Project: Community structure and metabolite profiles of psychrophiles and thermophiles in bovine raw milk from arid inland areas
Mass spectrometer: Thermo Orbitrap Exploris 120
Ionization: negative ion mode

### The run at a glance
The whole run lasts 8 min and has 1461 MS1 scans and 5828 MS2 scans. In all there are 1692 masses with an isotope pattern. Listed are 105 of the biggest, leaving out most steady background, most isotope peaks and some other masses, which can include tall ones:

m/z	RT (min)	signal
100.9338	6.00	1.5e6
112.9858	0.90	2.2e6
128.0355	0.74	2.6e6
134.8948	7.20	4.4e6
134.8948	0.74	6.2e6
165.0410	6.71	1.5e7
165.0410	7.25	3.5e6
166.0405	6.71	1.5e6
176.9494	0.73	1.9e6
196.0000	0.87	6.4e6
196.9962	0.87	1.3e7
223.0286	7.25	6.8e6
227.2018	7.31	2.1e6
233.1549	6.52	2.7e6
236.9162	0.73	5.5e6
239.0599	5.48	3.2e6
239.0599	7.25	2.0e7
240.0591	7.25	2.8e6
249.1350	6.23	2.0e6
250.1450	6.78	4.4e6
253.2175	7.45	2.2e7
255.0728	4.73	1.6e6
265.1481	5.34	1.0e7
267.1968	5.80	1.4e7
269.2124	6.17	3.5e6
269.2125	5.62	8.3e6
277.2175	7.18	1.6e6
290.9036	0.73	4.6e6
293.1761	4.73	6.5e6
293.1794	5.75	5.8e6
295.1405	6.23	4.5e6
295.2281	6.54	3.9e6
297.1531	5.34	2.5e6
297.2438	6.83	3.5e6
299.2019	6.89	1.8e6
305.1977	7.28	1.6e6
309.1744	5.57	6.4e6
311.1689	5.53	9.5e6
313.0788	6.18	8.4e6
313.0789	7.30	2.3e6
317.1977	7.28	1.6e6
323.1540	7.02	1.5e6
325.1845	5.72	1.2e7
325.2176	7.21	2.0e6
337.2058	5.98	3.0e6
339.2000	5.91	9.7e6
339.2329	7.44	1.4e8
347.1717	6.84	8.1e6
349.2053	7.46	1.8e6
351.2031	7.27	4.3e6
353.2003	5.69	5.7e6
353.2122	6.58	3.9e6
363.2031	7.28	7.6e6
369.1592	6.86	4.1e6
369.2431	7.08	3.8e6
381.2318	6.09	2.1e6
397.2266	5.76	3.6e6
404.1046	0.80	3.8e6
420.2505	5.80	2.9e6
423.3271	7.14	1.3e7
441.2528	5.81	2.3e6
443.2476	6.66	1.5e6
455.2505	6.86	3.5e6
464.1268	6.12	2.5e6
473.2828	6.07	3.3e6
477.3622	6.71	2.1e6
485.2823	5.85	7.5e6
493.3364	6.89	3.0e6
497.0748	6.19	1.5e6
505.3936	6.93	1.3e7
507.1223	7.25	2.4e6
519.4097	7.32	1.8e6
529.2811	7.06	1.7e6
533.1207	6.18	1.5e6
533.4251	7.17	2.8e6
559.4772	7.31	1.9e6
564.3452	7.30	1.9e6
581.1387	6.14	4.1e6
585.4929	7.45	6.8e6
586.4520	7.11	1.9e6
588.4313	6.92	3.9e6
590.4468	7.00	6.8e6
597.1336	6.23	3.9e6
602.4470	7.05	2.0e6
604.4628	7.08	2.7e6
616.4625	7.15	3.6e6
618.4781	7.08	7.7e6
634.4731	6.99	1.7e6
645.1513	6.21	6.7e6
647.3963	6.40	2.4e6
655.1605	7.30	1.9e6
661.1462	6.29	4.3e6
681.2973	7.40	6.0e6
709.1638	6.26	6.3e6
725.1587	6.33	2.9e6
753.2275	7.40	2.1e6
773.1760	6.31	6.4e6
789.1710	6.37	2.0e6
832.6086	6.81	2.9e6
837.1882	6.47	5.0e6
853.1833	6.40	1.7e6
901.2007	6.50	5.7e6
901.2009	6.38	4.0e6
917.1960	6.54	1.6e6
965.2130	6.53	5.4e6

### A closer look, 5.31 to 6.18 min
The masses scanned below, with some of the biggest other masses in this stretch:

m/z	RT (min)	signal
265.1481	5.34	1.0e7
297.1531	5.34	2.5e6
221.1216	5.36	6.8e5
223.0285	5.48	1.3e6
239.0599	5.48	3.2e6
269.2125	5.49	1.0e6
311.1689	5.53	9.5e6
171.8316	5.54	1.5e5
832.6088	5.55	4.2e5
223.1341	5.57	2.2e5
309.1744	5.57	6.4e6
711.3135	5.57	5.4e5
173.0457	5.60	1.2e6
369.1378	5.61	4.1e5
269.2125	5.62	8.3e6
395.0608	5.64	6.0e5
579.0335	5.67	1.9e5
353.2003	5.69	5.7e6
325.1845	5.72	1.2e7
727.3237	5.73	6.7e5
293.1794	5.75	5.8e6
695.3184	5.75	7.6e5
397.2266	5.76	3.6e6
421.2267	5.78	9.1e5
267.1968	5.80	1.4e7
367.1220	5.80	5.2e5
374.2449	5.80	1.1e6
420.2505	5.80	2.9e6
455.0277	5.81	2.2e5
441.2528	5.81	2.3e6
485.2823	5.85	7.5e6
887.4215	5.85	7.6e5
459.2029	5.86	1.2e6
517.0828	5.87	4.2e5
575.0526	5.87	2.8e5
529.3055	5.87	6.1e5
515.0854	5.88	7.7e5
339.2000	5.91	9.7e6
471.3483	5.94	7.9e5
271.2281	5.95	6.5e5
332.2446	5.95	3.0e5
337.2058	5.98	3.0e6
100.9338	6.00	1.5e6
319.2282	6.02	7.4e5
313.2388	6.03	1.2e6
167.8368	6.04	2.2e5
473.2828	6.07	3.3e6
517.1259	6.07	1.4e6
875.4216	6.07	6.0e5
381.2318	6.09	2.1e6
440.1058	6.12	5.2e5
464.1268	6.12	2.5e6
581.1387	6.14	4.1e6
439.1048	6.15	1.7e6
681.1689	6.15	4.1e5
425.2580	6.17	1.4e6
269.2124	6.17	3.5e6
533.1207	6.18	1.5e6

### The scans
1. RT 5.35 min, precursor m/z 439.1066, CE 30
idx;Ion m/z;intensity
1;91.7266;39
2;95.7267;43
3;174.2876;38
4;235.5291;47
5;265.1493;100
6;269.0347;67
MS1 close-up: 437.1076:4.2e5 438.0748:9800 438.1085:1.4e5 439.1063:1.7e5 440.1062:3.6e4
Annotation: Tentative composition C23H20ClN2O5-. This scan alone may not settle the call. Much of the strong signal is not assigned to this ion.

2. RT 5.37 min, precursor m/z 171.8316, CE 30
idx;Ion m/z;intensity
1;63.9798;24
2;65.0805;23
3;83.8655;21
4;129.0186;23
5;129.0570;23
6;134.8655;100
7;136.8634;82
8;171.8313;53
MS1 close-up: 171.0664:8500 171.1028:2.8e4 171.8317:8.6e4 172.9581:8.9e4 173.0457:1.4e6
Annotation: Reads as inorganic or metal-containing ion. This scan alone may not settle the call. Confidence 0.78.

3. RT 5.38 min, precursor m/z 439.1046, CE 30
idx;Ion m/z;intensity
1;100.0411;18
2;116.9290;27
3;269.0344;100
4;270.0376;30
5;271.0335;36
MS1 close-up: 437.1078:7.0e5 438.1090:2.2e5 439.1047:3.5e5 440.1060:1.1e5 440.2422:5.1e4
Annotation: Unknown.

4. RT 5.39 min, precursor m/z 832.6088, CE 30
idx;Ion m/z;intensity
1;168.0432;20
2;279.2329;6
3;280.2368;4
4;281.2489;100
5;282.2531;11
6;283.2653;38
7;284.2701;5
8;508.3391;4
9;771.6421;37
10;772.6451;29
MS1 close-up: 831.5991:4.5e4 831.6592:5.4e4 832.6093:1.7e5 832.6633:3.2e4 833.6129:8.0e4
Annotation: [M+HCOO]- of PC 36:1, C44H86NO8P. Confidence 0.98.
Assigned peaks:
  168.0432 C4H11NO4P-
  279.2329 C18H31O2-
  281.2489 C18H33O2-
  283.2653 C18H35O2-

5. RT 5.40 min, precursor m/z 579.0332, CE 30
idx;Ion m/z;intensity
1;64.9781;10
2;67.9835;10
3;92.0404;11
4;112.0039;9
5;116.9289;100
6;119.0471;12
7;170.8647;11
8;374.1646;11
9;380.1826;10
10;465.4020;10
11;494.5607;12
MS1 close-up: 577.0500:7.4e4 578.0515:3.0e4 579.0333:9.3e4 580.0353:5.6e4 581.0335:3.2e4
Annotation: Reads as inorganic or metal-containing ion. This scan alone may not settle the call. Confidence 0.78.

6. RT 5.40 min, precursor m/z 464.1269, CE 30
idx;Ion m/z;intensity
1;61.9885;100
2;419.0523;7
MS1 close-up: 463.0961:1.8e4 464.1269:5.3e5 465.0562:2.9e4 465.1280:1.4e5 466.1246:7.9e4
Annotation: Ranked ion formulas (unconfirmed): C27H18N3O5-, score 0.39.

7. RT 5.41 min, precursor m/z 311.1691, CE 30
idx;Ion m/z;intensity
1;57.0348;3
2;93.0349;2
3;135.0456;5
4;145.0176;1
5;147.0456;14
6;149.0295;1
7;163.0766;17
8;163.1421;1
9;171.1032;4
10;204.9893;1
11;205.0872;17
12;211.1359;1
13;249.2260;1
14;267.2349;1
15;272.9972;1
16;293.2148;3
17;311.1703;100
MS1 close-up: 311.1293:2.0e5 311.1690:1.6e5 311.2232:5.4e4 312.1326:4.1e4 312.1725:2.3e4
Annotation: Ranked ion formulas (unconfirmed): C17H27O3S-, score 0.73. The first would be C17H28O3S as [M-H]-. Assuming C17H27O3S-: peaks explained: 205.0872 C12H13O3-, 171.1032 C9H15O3-, 163.0766 C10H11O2-, 147.0456 C9H7O2-, 135.0456 C8H7O2-, 93.0349 C6H5O-, 57.0348 C3H5O-. The spectrum may be mixed.

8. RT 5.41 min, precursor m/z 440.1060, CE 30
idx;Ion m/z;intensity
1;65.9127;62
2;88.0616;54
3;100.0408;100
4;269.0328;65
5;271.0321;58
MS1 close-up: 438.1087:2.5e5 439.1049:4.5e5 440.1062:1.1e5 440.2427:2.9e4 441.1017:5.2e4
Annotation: Tentative composition C19H23ClN3O5S-.

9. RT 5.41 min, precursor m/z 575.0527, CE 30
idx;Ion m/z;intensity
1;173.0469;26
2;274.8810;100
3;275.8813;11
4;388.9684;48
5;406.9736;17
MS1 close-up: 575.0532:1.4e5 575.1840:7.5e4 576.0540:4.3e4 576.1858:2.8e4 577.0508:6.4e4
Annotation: Reads as inorganic or metal-containing ion. Confidence 0.80.

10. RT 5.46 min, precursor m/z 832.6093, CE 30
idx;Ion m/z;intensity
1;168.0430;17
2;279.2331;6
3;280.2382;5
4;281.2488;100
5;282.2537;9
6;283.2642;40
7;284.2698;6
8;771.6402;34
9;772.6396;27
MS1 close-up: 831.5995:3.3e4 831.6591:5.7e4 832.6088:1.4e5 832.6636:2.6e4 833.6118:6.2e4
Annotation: [M+HCOO]- of PC 36:1, C44H86NO8P. Confidence 0.98.
Assigned peaks:
  168.0430 C4H11NO4P-
  279.2331 C18H31O2-
  281.2488 C18H33O2-
  283.2642 C18H35O2-

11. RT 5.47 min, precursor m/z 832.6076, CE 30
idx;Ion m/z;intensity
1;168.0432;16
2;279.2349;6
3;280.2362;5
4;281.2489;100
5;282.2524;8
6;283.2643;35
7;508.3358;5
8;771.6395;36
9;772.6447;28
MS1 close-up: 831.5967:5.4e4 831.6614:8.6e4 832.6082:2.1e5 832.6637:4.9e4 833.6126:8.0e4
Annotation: [M+HCOO]- of PC 36:1, C44H86NO8P. Confidence 0.98.
Assigned peaks:
  168.0432 C4H11NO4P-
  279.2349 C18H31O2-
  281.2489 C18H33O2-
  283.2643 C18H35O2-

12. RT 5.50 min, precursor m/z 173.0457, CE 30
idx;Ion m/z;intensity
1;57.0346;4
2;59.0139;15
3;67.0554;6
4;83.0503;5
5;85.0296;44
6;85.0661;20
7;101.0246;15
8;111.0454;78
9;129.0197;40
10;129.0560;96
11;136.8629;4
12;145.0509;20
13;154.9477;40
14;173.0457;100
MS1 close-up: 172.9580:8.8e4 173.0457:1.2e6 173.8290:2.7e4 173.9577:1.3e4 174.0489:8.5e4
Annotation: The ion is C7H9O5-. Confidence 1.00.
Assigned peaks:
  57.0346 C3H5O-
  59.0139 C2H3O2-
  67.0554 C5H7-
  83.0503 C5H7O- (C2H2O4 lost)
  85.0296 C4H5O2- (C3H4O3 lost)
  85.0661 C5H9O- (C2O4 lost)
  101.0246 C4H5O3- (C3H4O2 lost)
  111.0454 C6H7O2- (CH2O3 lost)
  129.0197 C5H5O4- (C2H4O lost)
  129.0560 C6H9O3- (CO2 lost)
  145.0509 C6H9O4- (CO lost)
  173.0457 C7H9O5- precursor

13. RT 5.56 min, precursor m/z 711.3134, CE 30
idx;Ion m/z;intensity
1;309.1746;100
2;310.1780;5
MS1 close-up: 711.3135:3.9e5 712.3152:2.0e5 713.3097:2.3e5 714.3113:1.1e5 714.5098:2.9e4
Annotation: Ranked ion formulas (unconfirmed): C28H55O18S-, score 0.38.

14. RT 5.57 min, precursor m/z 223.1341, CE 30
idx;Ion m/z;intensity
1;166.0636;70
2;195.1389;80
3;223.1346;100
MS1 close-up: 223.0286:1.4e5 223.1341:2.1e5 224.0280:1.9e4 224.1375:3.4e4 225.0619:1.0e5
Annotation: Likely formula C13H20O3 ([M-H]-, ion C13H19O3-). Confidence 0.99.
Assigned peaks:
  166.0636 C9H10O3-•
  195.1389 C12H19O2- (CO lost)
  223.1346 C13H19O3- precursor

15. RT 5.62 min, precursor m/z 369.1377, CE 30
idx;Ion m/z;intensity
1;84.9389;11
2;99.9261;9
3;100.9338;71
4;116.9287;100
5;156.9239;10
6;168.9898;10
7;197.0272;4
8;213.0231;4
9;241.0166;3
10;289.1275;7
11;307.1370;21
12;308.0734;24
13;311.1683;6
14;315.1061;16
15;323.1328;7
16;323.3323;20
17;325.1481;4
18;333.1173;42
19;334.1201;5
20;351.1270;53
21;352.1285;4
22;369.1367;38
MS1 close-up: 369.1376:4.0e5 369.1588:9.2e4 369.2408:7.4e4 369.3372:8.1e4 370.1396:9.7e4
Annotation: Losses from the precursor: H2O to 351.1270, 2 H2O to 333.1173, 3 H2O to 315.1061.

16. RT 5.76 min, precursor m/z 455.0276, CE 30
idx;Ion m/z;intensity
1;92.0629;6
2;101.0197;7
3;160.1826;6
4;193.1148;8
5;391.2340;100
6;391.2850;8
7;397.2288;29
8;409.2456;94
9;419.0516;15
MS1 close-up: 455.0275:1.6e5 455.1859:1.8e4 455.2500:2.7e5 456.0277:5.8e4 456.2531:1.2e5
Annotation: No annotation. The spectrum may be mixed.

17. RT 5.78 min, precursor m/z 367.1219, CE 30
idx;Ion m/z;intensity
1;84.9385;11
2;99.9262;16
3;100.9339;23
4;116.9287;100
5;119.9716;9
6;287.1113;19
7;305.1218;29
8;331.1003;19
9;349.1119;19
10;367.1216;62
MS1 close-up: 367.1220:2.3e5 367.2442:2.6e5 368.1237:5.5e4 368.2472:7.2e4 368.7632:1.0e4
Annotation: Unassigned. The spectrum may be mixed.

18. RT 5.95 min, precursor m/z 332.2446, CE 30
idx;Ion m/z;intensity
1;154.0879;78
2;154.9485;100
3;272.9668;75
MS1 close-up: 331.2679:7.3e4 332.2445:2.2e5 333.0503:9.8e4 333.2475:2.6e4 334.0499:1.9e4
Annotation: Tentative composition C17H34NO5-.

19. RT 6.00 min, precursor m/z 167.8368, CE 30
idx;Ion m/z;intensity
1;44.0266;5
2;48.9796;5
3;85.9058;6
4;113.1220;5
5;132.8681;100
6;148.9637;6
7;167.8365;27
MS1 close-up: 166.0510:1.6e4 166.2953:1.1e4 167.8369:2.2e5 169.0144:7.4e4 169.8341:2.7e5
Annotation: Reads as inorganic or metal-containing ion. Confidence 0.65.

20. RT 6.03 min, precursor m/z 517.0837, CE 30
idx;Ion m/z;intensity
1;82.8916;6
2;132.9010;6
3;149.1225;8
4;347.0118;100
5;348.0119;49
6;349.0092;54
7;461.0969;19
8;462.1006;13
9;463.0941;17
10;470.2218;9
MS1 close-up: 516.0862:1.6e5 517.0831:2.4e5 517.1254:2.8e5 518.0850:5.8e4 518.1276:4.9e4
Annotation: Ranked ion formulas (unconfirmed): C28H16F3N2O3S-, score 0.31. The spectrum may be mixed.

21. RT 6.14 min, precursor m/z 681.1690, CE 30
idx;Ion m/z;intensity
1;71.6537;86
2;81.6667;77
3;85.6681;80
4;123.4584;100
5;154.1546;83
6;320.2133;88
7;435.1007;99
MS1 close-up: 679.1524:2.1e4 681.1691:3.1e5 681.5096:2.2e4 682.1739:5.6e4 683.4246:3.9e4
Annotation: Tentative composition C30H33O18-. Much of the strong signal is not assigned to this ion.

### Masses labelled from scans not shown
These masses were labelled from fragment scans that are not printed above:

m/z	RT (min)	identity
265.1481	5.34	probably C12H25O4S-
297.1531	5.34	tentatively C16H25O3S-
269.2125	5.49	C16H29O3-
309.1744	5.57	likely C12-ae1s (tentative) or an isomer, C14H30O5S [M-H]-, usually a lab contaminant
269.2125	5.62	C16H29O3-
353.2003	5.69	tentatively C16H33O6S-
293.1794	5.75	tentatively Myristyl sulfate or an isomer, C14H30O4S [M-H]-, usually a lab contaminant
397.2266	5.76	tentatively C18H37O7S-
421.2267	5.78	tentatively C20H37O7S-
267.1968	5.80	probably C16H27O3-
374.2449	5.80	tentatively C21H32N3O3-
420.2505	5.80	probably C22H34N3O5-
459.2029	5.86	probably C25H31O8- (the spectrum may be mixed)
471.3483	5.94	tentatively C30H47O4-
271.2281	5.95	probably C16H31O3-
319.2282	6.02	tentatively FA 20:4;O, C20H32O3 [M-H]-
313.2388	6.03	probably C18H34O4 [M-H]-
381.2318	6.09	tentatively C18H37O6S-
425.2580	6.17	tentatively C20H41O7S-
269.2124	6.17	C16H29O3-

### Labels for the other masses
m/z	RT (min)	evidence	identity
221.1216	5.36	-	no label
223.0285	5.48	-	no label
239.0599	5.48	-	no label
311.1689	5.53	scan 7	no label
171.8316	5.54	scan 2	probably an inorganic or metal-containing ion
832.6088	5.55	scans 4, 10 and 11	PC 36:1, C44H86NO8P [M+HCOO]-
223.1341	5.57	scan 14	probably C13H20O3 [M-H]-
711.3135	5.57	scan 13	no label
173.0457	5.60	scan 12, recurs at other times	C7H9O5- (perhaps background, or a peak's tail)
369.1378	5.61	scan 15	no label
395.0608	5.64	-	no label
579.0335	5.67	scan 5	probably an inorganic or metal-containing ion
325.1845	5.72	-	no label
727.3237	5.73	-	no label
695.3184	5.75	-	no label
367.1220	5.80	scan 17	no label
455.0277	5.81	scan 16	no label
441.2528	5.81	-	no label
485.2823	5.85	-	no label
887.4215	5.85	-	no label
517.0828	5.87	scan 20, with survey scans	probably an isotope peak of 515.0854
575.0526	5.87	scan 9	probably an inorganic or metal-containing ion
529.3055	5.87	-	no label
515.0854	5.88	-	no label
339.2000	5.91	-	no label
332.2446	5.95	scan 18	tentatively C17H34NO5-
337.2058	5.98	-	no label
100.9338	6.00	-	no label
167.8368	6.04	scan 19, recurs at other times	probably an inorganic or metal-containing ion (perhaps background, or a peak's tail)
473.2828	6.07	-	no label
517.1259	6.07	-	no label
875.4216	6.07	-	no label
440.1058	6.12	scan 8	tentatively C19H23ClN3O5S-
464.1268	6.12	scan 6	no label
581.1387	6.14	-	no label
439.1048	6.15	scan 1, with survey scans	probably an isotope peak of 437.1078, and not the ion that its scan alone suggests
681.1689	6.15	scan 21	tentatively C30H33O18- (the spectrum may be mixed)
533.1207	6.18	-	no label